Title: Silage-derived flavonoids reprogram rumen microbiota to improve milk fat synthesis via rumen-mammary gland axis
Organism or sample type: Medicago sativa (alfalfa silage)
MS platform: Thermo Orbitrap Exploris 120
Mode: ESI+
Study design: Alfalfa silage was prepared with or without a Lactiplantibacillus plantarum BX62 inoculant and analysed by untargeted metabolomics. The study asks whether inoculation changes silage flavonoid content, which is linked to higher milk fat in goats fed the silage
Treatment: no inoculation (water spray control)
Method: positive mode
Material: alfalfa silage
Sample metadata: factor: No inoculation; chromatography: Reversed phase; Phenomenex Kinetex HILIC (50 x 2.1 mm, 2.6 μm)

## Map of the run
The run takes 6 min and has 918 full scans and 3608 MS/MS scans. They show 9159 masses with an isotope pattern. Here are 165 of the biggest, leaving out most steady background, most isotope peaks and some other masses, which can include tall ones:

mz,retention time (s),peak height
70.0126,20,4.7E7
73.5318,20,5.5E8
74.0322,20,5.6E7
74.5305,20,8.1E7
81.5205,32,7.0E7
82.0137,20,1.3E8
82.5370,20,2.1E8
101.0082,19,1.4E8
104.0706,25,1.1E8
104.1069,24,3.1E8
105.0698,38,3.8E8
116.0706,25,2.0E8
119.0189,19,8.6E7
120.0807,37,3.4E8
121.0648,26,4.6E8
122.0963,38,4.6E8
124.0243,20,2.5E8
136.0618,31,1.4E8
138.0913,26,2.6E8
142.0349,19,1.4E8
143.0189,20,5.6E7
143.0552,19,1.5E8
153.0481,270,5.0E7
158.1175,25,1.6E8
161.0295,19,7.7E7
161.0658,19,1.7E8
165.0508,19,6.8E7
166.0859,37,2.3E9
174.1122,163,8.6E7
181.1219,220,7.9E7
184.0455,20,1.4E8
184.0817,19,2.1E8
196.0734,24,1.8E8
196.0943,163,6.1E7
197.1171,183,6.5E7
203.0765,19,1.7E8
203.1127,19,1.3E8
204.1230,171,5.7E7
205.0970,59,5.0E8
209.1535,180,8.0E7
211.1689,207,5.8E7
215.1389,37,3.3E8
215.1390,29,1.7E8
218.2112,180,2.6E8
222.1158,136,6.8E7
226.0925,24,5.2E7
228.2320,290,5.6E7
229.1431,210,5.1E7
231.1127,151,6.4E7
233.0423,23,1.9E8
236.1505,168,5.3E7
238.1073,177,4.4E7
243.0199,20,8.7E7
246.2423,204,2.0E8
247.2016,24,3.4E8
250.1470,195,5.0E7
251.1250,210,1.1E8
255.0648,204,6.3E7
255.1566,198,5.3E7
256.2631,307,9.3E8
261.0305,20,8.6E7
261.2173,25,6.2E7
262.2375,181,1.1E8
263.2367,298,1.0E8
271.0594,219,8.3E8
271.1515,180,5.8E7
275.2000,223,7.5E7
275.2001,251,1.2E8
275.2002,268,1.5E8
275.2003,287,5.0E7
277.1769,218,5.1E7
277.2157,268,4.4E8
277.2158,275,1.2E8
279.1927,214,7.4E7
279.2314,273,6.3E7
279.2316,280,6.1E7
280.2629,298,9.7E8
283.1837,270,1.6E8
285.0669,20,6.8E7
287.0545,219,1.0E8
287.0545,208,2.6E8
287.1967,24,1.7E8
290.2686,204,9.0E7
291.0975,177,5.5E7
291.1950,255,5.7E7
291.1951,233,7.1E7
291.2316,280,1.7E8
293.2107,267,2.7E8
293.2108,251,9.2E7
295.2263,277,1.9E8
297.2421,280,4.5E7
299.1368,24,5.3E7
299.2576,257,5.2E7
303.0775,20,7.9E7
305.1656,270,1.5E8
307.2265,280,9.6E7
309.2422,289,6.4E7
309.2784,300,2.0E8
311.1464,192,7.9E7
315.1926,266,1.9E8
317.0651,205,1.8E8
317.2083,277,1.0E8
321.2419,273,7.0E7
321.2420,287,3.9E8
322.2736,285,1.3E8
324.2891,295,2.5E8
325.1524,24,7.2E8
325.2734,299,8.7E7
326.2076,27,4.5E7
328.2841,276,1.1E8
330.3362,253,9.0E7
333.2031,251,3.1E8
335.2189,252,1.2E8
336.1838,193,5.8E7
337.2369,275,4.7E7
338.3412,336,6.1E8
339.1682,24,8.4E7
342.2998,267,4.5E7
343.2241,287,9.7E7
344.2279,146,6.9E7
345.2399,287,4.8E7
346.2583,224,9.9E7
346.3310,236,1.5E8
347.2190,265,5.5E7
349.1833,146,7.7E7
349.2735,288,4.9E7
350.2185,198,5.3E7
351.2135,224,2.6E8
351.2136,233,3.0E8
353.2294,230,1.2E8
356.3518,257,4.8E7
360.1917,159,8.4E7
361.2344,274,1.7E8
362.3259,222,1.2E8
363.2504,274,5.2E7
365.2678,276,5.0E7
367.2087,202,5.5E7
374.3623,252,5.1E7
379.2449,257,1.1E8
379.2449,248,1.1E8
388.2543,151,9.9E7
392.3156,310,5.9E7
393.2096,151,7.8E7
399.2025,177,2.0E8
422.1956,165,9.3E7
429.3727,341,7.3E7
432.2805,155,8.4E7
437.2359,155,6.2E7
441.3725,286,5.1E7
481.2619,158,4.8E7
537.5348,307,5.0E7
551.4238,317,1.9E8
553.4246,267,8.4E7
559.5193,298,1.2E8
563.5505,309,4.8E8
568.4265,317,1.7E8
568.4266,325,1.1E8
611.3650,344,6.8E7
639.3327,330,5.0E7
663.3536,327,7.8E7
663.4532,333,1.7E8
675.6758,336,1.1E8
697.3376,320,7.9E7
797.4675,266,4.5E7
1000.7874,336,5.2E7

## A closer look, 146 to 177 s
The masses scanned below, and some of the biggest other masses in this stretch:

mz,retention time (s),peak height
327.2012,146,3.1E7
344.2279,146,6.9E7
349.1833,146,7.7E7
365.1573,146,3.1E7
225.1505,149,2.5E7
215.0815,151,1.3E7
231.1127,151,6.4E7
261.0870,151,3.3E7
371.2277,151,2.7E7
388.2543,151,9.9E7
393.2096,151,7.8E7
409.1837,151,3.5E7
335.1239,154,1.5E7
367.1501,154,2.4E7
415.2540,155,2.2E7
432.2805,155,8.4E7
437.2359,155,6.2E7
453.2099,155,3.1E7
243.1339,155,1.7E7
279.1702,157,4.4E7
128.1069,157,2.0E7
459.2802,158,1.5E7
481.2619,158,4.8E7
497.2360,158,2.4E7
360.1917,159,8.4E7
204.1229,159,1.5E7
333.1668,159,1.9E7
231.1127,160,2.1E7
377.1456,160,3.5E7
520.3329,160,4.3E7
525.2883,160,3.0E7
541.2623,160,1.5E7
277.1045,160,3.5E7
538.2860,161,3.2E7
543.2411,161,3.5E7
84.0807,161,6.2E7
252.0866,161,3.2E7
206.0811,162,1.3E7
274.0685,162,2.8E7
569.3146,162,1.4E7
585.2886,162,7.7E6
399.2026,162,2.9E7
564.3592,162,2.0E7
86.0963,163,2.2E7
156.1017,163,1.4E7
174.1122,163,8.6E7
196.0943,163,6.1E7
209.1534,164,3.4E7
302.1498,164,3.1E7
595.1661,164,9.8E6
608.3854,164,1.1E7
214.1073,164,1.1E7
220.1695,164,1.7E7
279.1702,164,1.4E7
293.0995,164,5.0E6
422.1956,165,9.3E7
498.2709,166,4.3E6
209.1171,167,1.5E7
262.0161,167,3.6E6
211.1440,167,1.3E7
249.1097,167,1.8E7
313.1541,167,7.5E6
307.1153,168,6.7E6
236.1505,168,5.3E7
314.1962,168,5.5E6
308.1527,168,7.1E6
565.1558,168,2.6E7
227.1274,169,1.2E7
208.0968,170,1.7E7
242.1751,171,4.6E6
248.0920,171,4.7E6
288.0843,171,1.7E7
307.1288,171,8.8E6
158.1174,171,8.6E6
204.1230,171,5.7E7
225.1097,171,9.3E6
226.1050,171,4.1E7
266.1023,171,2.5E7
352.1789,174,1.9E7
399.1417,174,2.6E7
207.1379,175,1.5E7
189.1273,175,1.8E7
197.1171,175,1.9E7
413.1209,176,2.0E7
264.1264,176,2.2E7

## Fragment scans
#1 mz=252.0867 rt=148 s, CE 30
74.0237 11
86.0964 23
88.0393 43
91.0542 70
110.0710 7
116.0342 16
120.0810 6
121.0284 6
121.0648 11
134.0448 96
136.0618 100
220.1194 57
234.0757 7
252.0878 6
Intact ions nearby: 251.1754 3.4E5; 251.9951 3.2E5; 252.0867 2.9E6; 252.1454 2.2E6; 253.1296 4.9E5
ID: Composition C12H14NO5+; not identified further.
Peak assignments: m/z 252.0878 precursor; m/z 234.0757 C12H12NO4+; m/z 134.0448 C4H8NO4+; m/z 121.0648 C8H9O+; m/z 121.0284 C7H5O2+; m/z 120.0810 C8H10N+; m/z 116.0342 C4H6NO3+; m/z 91.0542 C7H7+; m/z 88.0393 C3H6NO2+; m/z 74.0237 C2H4NO2+

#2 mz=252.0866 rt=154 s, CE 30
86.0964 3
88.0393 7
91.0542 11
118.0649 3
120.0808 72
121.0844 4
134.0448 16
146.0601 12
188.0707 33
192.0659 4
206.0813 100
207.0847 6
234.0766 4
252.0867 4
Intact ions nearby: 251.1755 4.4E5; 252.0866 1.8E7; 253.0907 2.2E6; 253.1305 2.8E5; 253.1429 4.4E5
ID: Likely formula C12H13NO5 ([M+H]+, ion C12H14NO5+).
Ranked candidates for C12H13NO5 [M+H]+: n-carboxyacetyl-d-phenylalanine, O=C(O)CC(=O)NC(Cc1ccccc1)C(=O)O (0.32); not listed (0.68)
Peak assignments: m/z 252.0867 precursor; m/z 206.0813 C11H12NO3+; m/z 188.0707 C11H10NO2+; m/z 146.0601 C9H8NO+; m/z 134.0448 C4H8NO4+; m/z 120.0808 C8H10N+; m/z 91.0542 C7H7+; m/z 88.0393 C3H6NO2+

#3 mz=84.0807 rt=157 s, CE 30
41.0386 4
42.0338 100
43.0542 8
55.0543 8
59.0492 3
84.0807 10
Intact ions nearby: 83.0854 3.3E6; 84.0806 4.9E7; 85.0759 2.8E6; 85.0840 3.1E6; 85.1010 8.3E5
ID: Composition C5H10N+; not identified further. May be an in-source fragment.
Peak assignments: m/z 84.0807 precursor; m/z 55.0543 C4H7+; m/z 43.0542 C3H7+; m/z 42.0338 C2H4N+; m/z 41.0386 C3H5+

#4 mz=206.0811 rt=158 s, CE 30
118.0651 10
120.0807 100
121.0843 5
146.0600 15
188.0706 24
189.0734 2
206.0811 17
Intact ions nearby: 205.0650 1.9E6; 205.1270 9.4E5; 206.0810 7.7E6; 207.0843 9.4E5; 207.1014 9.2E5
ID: Appears at about the same time as scan 2, which has this ion among its fragments, so it may be a piece broken off in the ion source. From this scan alone: Composition C11H12NO3+; not identified further. May be an in-source fragment.
Peak assignments: m/z 206.0811 precursor; m/z 188.0706 C11H10NO2+; m/z 146.0600 C9H8NO+; m/z 120.0807 C8H10N+; m/z 118.0651 C8H8N+

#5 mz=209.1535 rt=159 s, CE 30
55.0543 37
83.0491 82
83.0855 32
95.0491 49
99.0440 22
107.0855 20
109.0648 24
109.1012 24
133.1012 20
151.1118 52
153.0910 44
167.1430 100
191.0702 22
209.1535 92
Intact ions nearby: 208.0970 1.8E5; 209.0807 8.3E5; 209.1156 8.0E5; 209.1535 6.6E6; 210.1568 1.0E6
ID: Composition C13H21O2+; not identified further.
Peak assignments: m/z 209.1535 precursor; m/z 167.1430 C11H19O+; m/z 153.0910 C9H13O2+; m/z 151.1118 C10H15O+; m/z 133.1012 C10H13+; m/z 109.1012 C8H13+; m/z 109.0648 C7H9O+; m/z 107.0855 C8H11+; m/z 99.0440 C5H7O2+; m/z 95.0491 C6H7O+; m/z 83.0855 C6H11+; m/z 83.0491 C5H7O+; m/z 55.0543 C4H7+

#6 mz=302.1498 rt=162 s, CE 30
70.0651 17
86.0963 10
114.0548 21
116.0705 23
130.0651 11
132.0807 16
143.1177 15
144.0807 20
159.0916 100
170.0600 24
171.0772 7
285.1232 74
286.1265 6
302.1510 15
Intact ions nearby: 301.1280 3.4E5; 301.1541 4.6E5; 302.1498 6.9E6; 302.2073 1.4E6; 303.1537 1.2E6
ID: Tentative: trp-pro (C16H19N3O3, [M+H]+), NC(Cc1c[nH]c2ccccc12)C(=O)N1CCCC1C(=O)O, or a close isomer.
Peak assignments: m/z 302.1510 precursor; m/z 285.1232 C16H17N2O3+; m/z 170.0600 C11H8NO+; m/z 159.0916 C10H11N2+; m/z 144.0807 C10H10N+; m/z 132.0807 C9H10N+

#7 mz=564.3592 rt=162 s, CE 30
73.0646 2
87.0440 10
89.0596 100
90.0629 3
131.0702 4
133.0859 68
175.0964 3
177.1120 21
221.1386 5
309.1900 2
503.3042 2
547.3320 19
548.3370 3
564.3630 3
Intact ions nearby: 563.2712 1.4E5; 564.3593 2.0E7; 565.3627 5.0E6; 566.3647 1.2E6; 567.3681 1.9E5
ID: C24H50O13, seen as [M+NH4]+. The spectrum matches dodecaethylene glycol, OCCOCCOCCOCCOCCOCCOCCOCCOCCOCCOCCOCCO (MSI level 2).
Peak assignments: m/z 564.3630 precursor; m/z 547.3320 C24H51O13+; m/z 503.3042 C22H47O12+; m/z 309.1900 C14H29O7+; m/z 221.1386 C10H21O5+; m/z 177.1120 C8H17O4+; m/z 175.0964 C8H15O4+; m/z 133.0859 C6H13O3+; m/z 131.0702 C6H11O3+; m/z 89.0596 C4H9O2+; m/z 87.0440 C4H7O2+; m/z 73.0646 C4H9O+

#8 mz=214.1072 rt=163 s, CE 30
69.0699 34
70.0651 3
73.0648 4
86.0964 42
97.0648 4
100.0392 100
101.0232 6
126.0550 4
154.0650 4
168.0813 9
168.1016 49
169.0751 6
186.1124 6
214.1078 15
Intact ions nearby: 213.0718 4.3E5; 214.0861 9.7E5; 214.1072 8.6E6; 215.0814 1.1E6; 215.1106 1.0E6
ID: Composition C10H16NO4+; not identified further.
Peak assignments: m/z 214.1078 precursor; m/z 186.1124 C9H16NO3+; m/z 168.1016 C9H14NO2+; m/z 126.0550 C6H8NO2+; m/z 101.0232 C4H5O3+; m/z 100.0392 C4H6NO2+; m/z 86.0964 C5H12N+; m/z 73.0648 C4H9O+; m/z 69.0699 C5H9+

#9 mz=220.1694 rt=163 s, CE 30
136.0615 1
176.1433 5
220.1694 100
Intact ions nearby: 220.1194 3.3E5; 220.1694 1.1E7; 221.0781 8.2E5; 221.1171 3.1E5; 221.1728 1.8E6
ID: Composition C14H22NO+; not identified further.
Peak assignments: m/z 220.1694 precursor; m/z 176.1433 C12H18N+

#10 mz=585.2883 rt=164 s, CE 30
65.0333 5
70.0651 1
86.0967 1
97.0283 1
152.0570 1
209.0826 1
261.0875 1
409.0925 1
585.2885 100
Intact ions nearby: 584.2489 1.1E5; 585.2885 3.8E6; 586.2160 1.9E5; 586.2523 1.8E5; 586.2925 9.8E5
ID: Appears at about the same time as scan 7, and together they fit one molecule, C24H50O13, as [M+NH4]+ there and [M+K]+ here. Going by this scan only: Low-mass fragments fit 97.0283 C5H5O2+, 86.0967 C5H12N+, 70.0651 C4H8N+.

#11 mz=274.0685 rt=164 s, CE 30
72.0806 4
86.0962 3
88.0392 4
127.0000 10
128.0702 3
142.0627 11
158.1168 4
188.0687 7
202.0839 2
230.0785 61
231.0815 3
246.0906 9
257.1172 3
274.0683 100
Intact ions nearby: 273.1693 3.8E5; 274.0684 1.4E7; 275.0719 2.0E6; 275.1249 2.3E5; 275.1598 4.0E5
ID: Comes out with scan 2, and together they fit one molecule, C12H13NO5, as [M+H]+ there and [M+Na]+ here. [M+Na]+ of C12H13NO5, probably n-carboxyacetyl-d-phenylalanine, O=C(O)CC(=O)NC(Cc1ccccc1)C(=O)O.
Ranked candidates for C12H13NO5 [M+Na]+: n-carboxyacetyl-d-phenylalanine, O=C(O)CC(=O)NC(Cc1ccccc1)C(=O)O (0.74); not listed (0.26)
Peak assignments: m/z 274.0683 precursor; m/z 230.0785 C11H13NNaO3+; m/z 188.0687 C9H11NNaO2+; m/z 142.0627 C8H9NNa+; m/z 128.0702 C6H10NO2+; m/z 127.0000 C3H4NaO4+; m/z 88.0392 C3H6NO2+; m/z 72.0806 C4H10N+

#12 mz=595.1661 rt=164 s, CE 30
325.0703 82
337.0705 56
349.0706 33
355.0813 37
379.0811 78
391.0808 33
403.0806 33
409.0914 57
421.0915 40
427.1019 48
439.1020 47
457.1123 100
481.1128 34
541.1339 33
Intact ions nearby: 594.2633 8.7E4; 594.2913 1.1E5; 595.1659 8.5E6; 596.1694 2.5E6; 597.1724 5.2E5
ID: Neutral formula C27H30O15 ([M+H]+); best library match Vicenin 2, SMILES C1(c2c(O)c(C3OC(CO)C(O)C(O)C3O)c(O)c3c(=O)cc(-c4ccc(O)cc4)oc23)OC(CO)C(O)C(O)C1O. The spectrum does not separate it from 5,7-dihydroxy-3-(4-hydroxyphenyl)-6,8-bis[3,4,5-trihydroxy-6-(hydroxymethyl)oxan-2-yl]chromen-4-one (O=c1c(-c2ccc(O)cc2)coc2c(C3OC(CO)C(O)C(O)C3O)c(O)c(C3OC(CO)C(O)C(O)C3O)c(O)c12).
Peak assignments: m/z 541.1339 C27H25O12+; m/z 481.1128 C25H21O10+; m/z 457.1123 C23H21O10+; m/z 427.1019 C22H19O9+; m/z 355.0813 C19H15O7+; m/z 337.0705 C19H13O6+; m/z 325.0703 C18H13O6+

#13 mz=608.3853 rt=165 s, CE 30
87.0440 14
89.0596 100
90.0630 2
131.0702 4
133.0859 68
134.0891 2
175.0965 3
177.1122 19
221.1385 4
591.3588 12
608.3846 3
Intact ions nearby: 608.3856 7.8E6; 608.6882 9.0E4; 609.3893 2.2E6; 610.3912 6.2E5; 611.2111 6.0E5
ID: C26H54O14, seen as [M+NH4]+. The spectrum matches HO-PEG13-OH, OCCOCCOCCOCCOCCOCCOCCOCCOCCOCCOCCOCCOCCO (MSI level 2).
Peak assignments: m/z 608.3846 precursor; m/z 221.1385 C10H21O5+; m/z 177.1122 C8H17O4+; m/z 133.0859 C6H13O3+; m/z 89.0596 C4H9O2+; m/z 87.0440 C4H7O2+

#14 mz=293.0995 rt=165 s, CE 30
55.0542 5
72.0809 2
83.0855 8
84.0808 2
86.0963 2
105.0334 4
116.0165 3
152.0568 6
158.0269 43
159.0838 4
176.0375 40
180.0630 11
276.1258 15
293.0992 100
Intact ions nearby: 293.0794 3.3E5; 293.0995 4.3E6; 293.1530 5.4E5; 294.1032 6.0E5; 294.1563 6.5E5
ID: Low-mass fragments fit 83.0855 C6H11+, 55.0542 C4H7+.

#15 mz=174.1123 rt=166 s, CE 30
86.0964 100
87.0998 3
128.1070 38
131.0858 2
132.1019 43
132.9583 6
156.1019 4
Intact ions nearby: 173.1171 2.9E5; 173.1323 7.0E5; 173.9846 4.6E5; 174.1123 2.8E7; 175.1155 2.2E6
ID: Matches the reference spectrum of N-acetyl-l-leucine. Formula C8H15NO3, ion [M+H]+, structure CC(=O)NC(CC(C)C)C(=O)O. No standard was run, so an isomer is possible.
Peak assignments: m/z 156.1019 C8H14NO2+; m/z 132.1019 C6H14NO2+; m/z 128.1070 C7H14NO+; m/z 86.0964 C5H12N+

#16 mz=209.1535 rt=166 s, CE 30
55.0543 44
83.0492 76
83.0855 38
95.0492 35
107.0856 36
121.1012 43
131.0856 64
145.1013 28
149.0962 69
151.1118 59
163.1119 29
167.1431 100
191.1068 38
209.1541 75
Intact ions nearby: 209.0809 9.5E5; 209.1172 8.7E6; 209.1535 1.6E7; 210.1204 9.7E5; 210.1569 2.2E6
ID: Composition C13H21O2+; not identified further.
Peak assignments: m/z 209.1541 precursor; m/z 167.1431 C11H19O+; m/z 163.1119 C11H15O+; m/z 151.1118 C10H15O+; m/z 149.0962 C10H13O+; m/z 145.1013 C11H13+; m/z 131.0856 C10H11+; m/z 121.1012 C9H13+; m/z 107.0856 C8H11+; m/z 95.0492 C6H7O+; m/z 83.0855 C6H11+; m/z 83.0492 C5H7O+; m/z 55.0543 C4H7+

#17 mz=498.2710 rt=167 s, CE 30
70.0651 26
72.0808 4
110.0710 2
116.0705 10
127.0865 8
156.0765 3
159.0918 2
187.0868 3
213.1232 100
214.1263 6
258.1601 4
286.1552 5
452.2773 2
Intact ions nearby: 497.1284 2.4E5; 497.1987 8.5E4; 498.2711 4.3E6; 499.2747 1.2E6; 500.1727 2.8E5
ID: Likely formula C26H35N5O5 ([M+H]+, ion C26H36N5O5+).
Ranked candidates for C26H35N5O5 [M+H]+: CC(C)C(N)C(=O)NC(Cc1c[nH]c2ccccc12)C(=O)N1CCCC1C(=O)N1CCCC1C(=O)O (in silico) (0.22); not listed (0.78)
Peak assignments: m/z 286.1552 C16H20N3O2+; m/z 213.1232 C10H17N2O3+; m/z 127.0865 C6H11N2O+; m/z 116.0705 C5H10NO2+; m/z 72.0808 C4H10N+; m/z 70.0651 C4H8N+

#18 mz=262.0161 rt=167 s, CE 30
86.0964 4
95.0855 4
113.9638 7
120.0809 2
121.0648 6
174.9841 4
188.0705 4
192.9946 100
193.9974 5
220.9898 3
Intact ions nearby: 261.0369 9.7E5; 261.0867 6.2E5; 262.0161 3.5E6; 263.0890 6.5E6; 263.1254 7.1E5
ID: Reads as iron adduct ion (FeC11H12NO3+).

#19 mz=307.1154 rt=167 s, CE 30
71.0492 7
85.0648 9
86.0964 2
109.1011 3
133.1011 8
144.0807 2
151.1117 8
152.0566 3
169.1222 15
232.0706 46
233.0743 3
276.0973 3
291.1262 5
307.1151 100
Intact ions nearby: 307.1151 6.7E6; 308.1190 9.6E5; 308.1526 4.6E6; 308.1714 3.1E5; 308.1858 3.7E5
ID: Likely formula C14H20O6 ([M+Na]+, ion C14H20NaO6+).
Ranked candidates for C14H20O6 [M+Na]+: COc1cc(C=CCO)cc(OC)c1OC(CO)CO (0.47); not listed (0.53)
Peak assignments: m/z 307.1151 precursor; m/z 232.0706 C11H13NaO4+•; m/z 169.1222 C10H17O2+; m/z 151.1117 C10H15O+; m/z 133.1011 C10H13+; m/z 109.1011 C8H13+; m/z 85.0648 C5H9O+; m/z 71.0492 C4H7O+

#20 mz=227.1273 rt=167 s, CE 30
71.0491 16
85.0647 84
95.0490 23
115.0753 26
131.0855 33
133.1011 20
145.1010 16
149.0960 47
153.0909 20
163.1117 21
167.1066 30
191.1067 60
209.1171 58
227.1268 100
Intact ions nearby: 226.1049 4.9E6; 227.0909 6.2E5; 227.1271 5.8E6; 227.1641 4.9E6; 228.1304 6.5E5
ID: [M+H]+ of C12H18O4, probably 12-hydroxyjasmonic acid, O=C(O)CC1CCC(=O)C1CC=CCCO. Class: Fatty Acyls. The spectrum may be mixed.
Ranked candidates for C12H18O4 [M+H]+: 12-hydroxyjasmonic acid, O=C(O)CC1CCC(=O)C1CC=CCCO (0.83); 5-[2-(5-acetyloxolan-2-yl)ethyl]oxolan-2-one, CC(=O)C1CCC(CCC2CCC(=O)O2)O1 (0.03); not listed (0.14)
Peak assignments: m/z 227.1268 precursor; m/z 209.1171 C12H17O3+; m/z 191.1067 C12H15O2+; m/z 167.1066 C10H15O2+; m/z 163.1117 C11H15O+; m/z 153.0909 C9H13O2+; m/z 149.0960 C10H13O+; m/z 145.1010 C11H13+; m/z 133.1011 C10H13+; m/z 131.0855 C10H11+; m/z 115.0753 C6H11O2+; m/z 95.0490 C6H7O+; m/z 85.0647 C5H9O+; m/z 71.0491 C4H7O+

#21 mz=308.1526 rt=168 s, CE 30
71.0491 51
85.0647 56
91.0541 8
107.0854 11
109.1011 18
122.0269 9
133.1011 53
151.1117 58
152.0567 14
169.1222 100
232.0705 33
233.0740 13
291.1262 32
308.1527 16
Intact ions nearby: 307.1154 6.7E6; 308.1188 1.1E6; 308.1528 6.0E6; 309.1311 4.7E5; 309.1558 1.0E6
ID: Composition C13H26NO5S+; not identified further.
Peak assignments: m/z 308.1527 precursor; m/z 291.1262 C13H23O5S+; m/z 169.1222 C10H17O2+; m/z 151.1117 C10H15O+; m/z 133.1011 C10H13+; m/z 122.0269 C3H8NO2S+; m/z 109.1011 C8H13+; m/z 107.0854 C8H11+; m/z 91.0541 C7H7+; m/z 85.0647 C5H9O+; m/z 71.0491 C4H7O+

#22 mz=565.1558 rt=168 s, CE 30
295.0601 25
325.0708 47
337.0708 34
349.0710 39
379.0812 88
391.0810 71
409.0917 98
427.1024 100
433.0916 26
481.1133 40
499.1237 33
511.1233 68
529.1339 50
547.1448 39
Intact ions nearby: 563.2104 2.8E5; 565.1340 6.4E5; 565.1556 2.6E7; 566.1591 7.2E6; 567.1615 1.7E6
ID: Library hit: Isoschaftoside; C26H28O14; [M+H]+; O=c1cc(-c2ccc(O)cc2)oc2c(C3OC(CO)C(O)C(O)C3O)c(O)c(C3OCC(O)C(O)C3O)c(O)c12.
Peak assignments: m/z 547.1448 C26H27O13+; m/z 529.1339 C26H25O12+; m/z 511.1233 C26H23O11+; m/z 499.1237 C25H23O11+; m/z 481.1133 C25H21O10+; m/z 433.0916 C24H17O8+; m/z 427.1024 C22H19O9+; m/z 337.0708 C19H13O6+; m/z 325.0708 C18H13O6+; m/z 295.0601 C17H11O5+

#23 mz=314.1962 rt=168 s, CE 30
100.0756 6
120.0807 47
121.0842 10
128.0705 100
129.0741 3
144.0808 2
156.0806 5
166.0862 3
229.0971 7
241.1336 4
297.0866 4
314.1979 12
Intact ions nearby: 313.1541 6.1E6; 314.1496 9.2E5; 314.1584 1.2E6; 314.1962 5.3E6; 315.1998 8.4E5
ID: Ion C16H28NO5+; neutral C16H27NO5, RDBE 4; structure open.
Peak assignments: m/z 314.1979 precursor; m/z 156.0806 C11H10N+; m/z 128.0705 C6H10NO2+; m/z 120.0807 C8H10N+; m/z 100.0756 C5H10NO+

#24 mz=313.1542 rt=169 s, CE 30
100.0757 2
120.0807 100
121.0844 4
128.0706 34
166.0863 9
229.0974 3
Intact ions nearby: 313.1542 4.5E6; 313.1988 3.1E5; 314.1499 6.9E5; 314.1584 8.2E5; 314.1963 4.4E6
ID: Phe-Phe, NC(Cc1ccccc1)C(=O)NC(Cc1ccccc1)C(=O)O or a close isomer (C18H20N2O3, [M+H]+).
Peak assignments: m/z 166.0863 C9H12NO2+; m/z 128.0706 C6H10NO2+; m/z 120.0807 C8H10N+

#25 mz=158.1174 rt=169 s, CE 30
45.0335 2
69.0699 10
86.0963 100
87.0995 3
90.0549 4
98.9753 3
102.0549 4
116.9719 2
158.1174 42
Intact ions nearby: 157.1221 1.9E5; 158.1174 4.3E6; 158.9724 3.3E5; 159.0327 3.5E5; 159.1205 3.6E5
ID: Composition C8H16NO2+; not identified further. May be an in-source fragment.
Peak assignments: m/z 158.1174 precursor; m/z 90.0549 C3H8NO2+; m/z 86.0963 C5H12N+; m/z 69.0699 C5H9+

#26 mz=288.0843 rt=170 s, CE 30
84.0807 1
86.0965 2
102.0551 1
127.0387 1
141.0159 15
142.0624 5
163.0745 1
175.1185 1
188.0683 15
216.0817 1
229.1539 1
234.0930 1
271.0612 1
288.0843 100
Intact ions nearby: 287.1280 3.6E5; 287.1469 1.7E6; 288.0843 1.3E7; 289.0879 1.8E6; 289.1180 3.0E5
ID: [M+Na]+ of C13H15NO5; best candidate, uncertain: N-succinyl-phenylalanine, O=C(O)CCC(=O)NC(Cc1ccccc1)C(=O)O. Class: Carboxylic acids and derivatives. Another ion of the same compound would help confirm this.
Peak assignments: m/z 288.0843 precursor; m/z 188.0683 C9H11NNaO2+; m/z 163.0745 C10H11O2+; m/z 142.0624 C8H9NNa+; m/z 141.0159 C4H6NaO4+; m/z 127.0387 C6H7O3+; m/z 102.0551 C4H8NO2+; m/z 86.0965 C5H12N+; m/z 84.0807 C5H10N+

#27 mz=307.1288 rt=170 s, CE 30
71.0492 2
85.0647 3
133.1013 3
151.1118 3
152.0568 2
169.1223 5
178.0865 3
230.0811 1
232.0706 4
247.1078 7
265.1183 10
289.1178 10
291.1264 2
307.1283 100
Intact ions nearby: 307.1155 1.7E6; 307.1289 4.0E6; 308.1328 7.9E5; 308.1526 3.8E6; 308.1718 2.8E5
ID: Best ion formula, uncertain: C15H19N2O5+.
Peak assignments: m/z 307.1283 precursor; m/z 289.1178 C15H17N2O4+; m/z 265.1183 C13H17N2O4+; m/z 247.1078 C13H15N2O3+; m/z 230.0811 C13H12NO3+; m/z 178.0865 C10H12NO2+; m/z 151.1118 C10H15O+; m/z 133.1013 C10H13+; m/z 85.0647 C5H9O+; m/z 71.0492 C4H7O+

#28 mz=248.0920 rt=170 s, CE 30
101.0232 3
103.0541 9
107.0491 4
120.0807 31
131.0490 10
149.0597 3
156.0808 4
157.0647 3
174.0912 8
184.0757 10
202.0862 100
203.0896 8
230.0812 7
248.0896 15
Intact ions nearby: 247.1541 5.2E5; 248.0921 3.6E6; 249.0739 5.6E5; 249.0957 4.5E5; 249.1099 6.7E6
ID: [M+H-H2O]+ of C13H15NO5; best candidate, uncertain: N-succinyl-phenylalanine, O=C(O)CCC(=O)NC(Cc1ccccc1)C(=O)O.
Ranked candidates: N-succinyl-phenylalanine, O=C(O)CCC(=O)NC(Cc1ccccc1)C(=O)O as [M+H-H2O]+ (0.53); 2-(2,5-dioxopyrrolidin-1-yl)-3-phenylpropanoic acid, O=C(O)C(Cc1ccccc1)N1C(=O)CCC1=O as [M+H]+ (0.10); not listed (0.37)
Peak assignments: m/z 248.0896 precursor; m/z 230.0812 C13H12NO3+; m/z 202.0862 C12H12NO2+; m/z 184.0757 C12H10NO+; m/z 174.0912 C11H12NO+; m/z 131.0490 C9H7O+; m/z 120.0807 C8H10N+; m/z 107.0491 C7H7O+; m/z 103.0541 C8H7+

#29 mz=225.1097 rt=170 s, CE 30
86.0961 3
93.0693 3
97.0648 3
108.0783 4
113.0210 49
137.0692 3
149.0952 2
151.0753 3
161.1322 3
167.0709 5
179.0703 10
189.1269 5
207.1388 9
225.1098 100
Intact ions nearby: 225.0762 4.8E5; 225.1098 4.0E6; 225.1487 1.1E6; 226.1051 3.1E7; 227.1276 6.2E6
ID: Low-mass fragments fit 167.0709 C9H11O3+, 97.0648 C6H9O+, 93.0693 C7H9+, 86.0961 C5H12N+.

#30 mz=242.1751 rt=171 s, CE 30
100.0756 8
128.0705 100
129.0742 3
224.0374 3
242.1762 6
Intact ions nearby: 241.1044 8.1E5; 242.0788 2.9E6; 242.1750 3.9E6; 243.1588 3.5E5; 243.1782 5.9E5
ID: Likely formula C13H23NO3 ([M+H]+, ion C13H24NO3+). Class: Carboxylic acids and derivatives.
Peak assignments: m/z 242.1762 precursor; m/z 128.0705 C6H10NO2+; m/z 100.0756 C5H10NO+

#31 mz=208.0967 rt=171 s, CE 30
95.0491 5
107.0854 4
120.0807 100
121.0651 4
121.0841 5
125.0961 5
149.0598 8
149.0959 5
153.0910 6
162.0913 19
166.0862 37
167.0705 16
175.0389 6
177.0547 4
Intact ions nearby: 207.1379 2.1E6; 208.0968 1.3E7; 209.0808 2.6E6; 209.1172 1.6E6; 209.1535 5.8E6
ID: [M+H]+ of C11H13NO3, probably N-acetylphenylalanine, CC(=O)NC(Cc1ccccc1)C(=O)O.
Ranked candidates for C11H13NO3 [M+H]+: N-acetylphenylalanine, CC(=O)NC(Cc1ccccc1)C(=O)O (0.72); not listed (0.28)
Peak assignments: m/z 177.0547 C10H9O3+; m/z 167.0705 C9H11O3+; m/z 166.0862 C9H12NO2+; m/z 162.0913 C10H12NO+; m/z 153.0910 C9H13O2+; m/z 149.0959 C10H13O+; m/z 149.0598 C9H9O2+; m/z 125.0961 C8H13O+; m/z 121.0651 C8H9O+; m/z 120.0807 C8H10N+ phenylalanine immonium; m/z 95.0491 C6H7O+

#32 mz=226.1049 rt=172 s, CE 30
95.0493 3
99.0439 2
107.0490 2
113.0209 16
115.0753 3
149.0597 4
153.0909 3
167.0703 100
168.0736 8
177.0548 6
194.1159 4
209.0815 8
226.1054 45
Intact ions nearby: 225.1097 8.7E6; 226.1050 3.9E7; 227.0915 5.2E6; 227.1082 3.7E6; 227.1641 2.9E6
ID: Likely formula C9H17NO4 ([M+Na]+, ion C9H17NNaO4+). Class: Carboxylic acids and derivatives. Another ion of the same compound would help confirm this.
Peak assignments: m/z 226.1054 precursor; m/z 167.0703 C9H11O3+; m/z 113.0209 C3H6NaO3+

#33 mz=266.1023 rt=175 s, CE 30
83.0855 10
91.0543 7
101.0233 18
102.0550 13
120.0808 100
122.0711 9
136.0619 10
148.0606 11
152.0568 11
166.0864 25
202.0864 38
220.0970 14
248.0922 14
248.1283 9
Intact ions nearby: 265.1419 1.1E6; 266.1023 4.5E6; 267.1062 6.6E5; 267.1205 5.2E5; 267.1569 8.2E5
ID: Comes out with scan 26, and the two masses fit one molecule, C13H15NO5, as [M+Na]+ there and [M+H]+ here. [M+H]+ of C13H15NO5; best candidate, uncertain: N-succinyl-phenylalanine, O=C(O)CCC(=O)NC(Cc1ccccc1)C(=O)O.
Ranked candidates for C13H15NO5 [M+H]+: N-succinyl-phenylalanine, O=C(O)CCC(=O)NC(Cc1ccccc1)C(=O)O (0.65); not listed (0.35)
Peak assignments: m/z 248.0922 C13H14NO4+; m/z 220.0970 C12H14NO3+; m/z 202.0864 C12H12NO2+; m/z 166.0864 C9H12NO2+; m/z 148.0606 C5H10NO4+; m/z 120.0808 C8H10N+; m/z 102.0550 C4H8NO2+; m/z 101.0233 C4H5O3+; m/z 91.0543 C7H7+; m/z 83.0855 C6H11+

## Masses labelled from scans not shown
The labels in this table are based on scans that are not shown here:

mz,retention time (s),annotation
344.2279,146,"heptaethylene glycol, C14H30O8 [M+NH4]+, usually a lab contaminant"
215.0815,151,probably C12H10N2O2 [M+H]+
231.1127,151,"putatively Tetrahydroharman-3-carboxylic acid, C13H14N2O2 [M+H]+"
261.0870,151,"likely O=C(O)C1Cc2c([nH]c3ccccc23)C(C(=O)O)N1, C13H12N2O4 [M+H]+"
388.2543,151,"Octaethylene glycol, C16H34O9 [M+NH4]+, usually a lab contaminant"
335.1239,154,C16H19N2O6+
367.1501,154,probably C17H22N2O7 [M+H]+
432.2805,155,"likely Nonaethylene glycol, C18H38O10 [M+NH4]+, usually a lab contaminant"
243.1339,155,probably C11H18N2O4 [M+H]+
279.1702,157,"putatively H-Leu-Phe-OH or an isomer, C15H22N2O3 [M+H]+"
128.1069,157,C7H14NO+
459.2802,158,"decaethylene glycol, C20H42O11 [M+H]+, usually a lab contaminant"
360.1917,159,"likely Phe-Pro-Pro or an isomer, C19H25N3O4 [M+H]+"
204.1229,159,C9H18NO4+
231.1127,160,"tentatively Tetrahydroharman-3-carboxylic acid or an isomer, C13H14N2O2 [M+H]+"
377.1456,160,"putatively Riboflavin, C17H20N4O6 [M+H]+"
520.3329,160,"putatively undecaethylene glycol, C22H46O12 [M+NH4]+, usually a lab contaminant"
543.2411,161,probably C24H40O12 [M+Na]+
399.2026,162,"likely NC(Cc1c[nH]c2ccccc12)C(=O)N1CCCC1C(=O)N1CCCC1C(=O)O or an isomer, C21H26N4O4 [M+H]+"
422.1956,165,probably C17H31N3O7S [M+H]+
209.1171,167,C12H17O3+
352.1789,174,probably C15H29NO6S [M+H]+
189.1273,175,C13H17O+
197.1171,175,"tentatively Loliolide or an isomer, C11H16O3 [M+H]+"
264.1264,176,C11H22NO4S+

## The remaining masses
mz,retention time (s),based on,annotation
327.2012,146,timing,"probably [M+H]+ of the molecule that gives 344.2279 (heptaethylene glycol), usually a lab contaminant"
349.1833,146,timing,"probably [M+Na]+ of the molecule that gives 344.2279 (heptaethylene glycol), usually a lab contaminant"
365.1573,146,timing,"probably [M+K]+ of the molecule that gives 344.2279 (heptaethylene glycol), usually a lab contaminant"
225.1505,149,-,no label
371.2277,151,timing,"probably [M+H]+ of the molecule that gives 388.2543 (Octaethylene glycol), usually a lab contaminant"
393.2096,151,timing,"probably [M+Na]+ of the molecule that gives 388.2543 (Octaethylene glycol), usually a lab contaminant"
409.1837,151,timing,"probably [M+K]+ of the molecule that gives 388.2543 (Octaethylene glycol), usually a lab contaminant"
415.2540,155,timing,"probably [M+H]+ of the molecule that gives 432.2805 (likely Nonaethylene glycol), usually a lab contaminant"
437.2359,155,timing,"probably [M+Na]+ of the molecule that gives 432.2805 (likely Nonaethylene glycol), usually a lab contaminant"
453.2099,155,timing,"probably [M+K]+ of the molecule that gives 432.2805 (likely Nonaethylene glycol), usually a lab contaminant"
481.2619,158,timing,"probably [M+Na]+ of the molecule that gives 459.2802 (decaethylene glycol), usually a lab contaminant"
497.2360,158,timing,"probably [M+K]+ of the molecule that gives 459.2802 (decaethylene glycol), usually a lab contaminant"
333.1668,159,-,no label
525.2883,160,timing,"probably [M+Na]+ of the molecule that gives 520.3329 (putatively undecaethylene glycol), usually a lab contaminant"
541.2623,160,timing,"probably [M+K]+ of the molecule that gives 520.3329 (putatively undecaethylene glycol), usually a lab contaminant"
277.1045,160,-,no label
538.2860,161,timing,probably [M+NH4]+ of the molecule that gives 543.2411 (C24H40O12)
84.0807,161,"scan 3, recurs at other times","C5H10N+ (perhaps background, or a peak's tail)"
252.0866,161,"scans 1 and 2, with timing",probably [M+H]+ of the molecule that gives 274.0685 (likely n-carboxyacetyl-d-phenylalanine)
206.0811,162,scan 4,C11H12NO3+
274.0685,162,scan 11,"likely n-carboxyacetyl-d-phenylalanine, C12H13NO5 [M+Na]+"
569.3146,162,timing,"probably [M+Na]+ of the molecule that gives 564.3592 (putatively dodecaethylene glycol), usually a lab contaminant"
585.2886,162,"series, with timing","probably [M+K]+ of the molecule that gives 564.3592 (putatively dodecaethylene glycol), usually a lab contaminant"
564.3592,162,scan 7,"putatively dodecaethylene glycol, C24H50O13 [M+NH4]+, usually a lab contaminant"
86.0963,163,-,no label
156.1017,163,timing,probably [M+H-H2O]+ of the molecule that gives 174.1122 (putatively N-acetyl-l-leucine or an isomer)
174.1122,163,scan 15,"putatively N-acetyl-l-leucine or an isomer, C8H15NO3 [M+H]+"
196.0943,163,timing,probably [M+Na]+ of the molecule that gives 174.1122 (putatively N-acetyl-l-leucine or an isomer)
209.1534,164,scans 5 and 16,C13H21O2+
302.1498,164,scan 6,"tentatively trp-pro or an isomer, C16H19N3O3 [M+H]+"
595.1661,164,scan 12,"putatively Vicenin 2 or an isomer, C27H30O15 [M+H]+"
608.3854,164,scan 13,"putatively HO-PEG13-OH, C26H54O14 [M+NH4]+, usually a lab contaminant"
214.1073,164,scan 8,C10H16NO4+
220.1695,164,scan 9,C14H22NO+
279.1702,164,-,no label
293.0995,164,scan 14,no label
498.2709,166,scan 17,probably C26H35N5O5 [M+H]+
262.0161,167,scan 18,probably an iron adduct ion
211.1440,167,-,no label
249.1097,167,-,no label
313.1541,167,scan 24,"Phe-Phe or an isomer, C18H20N2O3 [M+H]+"
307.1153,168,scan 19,probably C14H20O6 [M+Na]+
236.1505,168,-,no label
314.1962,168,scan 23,C16H28NO5+
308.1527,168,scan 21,C13H26NO5S+
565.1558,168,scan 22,"putatively Isoschaftoside, C26H28O14 [M+H]+"
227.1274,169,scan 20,"likely 12-hydroxyjasmonic acid, C12H18O4 [M+H]+ (the spectrum may be mixed)"
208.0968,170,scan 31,"likely N-acetylphenylalanine, C11H13NO3 [M+H]+"
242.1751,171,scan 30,probably C13H23NO3 [M+H]+
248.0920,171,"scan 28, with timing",probably [M+H-H2O]+ of the molecule that gives 266.1023 (tentatively N-succinyl-phenylalanine)
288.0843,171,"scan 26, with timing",probably [M+Na]+ of the molecule that gives 266.1023 (tentatively N-succinyl-phenylalanine)
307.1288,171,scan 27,tentatively C15H19N2O5+
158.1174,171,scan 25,C8H16NO2+
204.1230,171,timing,probably [M+H]+ of the molecule that gives 226.1050 (C9H17NO4)
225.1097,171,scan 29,no label
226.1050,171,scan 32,probably C9H17NO4 [M+Na]+
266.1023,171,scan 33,"tentatively N-succinyl-phenylalanine, C13H15NO5 [M+H]+"
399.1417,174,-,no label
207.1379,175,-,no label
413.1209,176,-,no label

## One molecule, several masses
- At 146 s, 4 masses probably come from one molecule, heptaethylene glycol (C14H30O8), usually a lab contaminant: 344.2279 [M+NH4]+, 327.2012 [M+H]+, 349.1833 [M+Na]+ and 365.1573 [M+K]+.
- At 151 s, 4 masses probably come from one molecule, Octaethylene glycol (C16H34O9), usually a lab contaminant: 388.2543 [M+NH4]+, 371.2277 [M+H]+, 393.2096 [M+Na]+ and 409.1837 [M+K]+.
- At 155 s, 4 masses probably come from one molecule, likely Nonaethylene glycol (C18H38O10), usually a lab contaminant: 432.2805 [M+NH4]+, 415.2540 [M+H]+, 437.2359 [M+Na]+ and 453.2099 [M+K]+.
- At 158 s, 3 masses probably come from one molecule, decaethylene glycol (C20H42O11), usually a lab contaminant: 459.2802 [M+H]+, 481.2619 [M+Na]+ and 497.2360 [M+K]+.
- At 160 s, 3 masses probably come from one molecule, putatively undecaethylene glycol (C22H46O12), usually a lab contaminant: 520.3329 [M+NH4]+, 525.2883 [M+Na]+ and 541.2623 [M+K]+.
- At 161 s, 2 masses probably come from one molecule, C24H40O12: 543.2411 [M+Na]+ and 538.2860 [M+NH4]+.
- At 162 s, 2 masses probably come from one molecule, likely n-carboxyacetyl-d-phenylalanine (C12H13NO5): 274.0685 [M+Na]+ and 252.0866 [M+H]+.
- At 162 s, 3 masses probably come from one molecule, putatively dodecaethylene glycol (C24H50O13), usually a lab contaminant: 564.3592 [M+NH4]+, 569.3146 [M+Na]+ and 585.2886 [M+K]+.
- At 163 s, 3 masses probably come from one molecule, putatively N-acetyl-l-leucine or an isomer (C8H15NO3): 174.1122 [M+H]+, 196.0943 [M+Na]+ and 156.1017 [M+H-H2O]+.
- At 171 s, 3 masses probably come from one molecule, tentatively N-succinyl-phenylalanine (C13H15NO5): 266.1023 [M+H]+, 288.0843 [M+Na]+ and 248.0920 [M+H-H2O]+.
- At 171 s, 2 masses probably come from one molecule, C9H17NO4: 226.1050 [M+Na]+ and 204.1230 [M+H]+.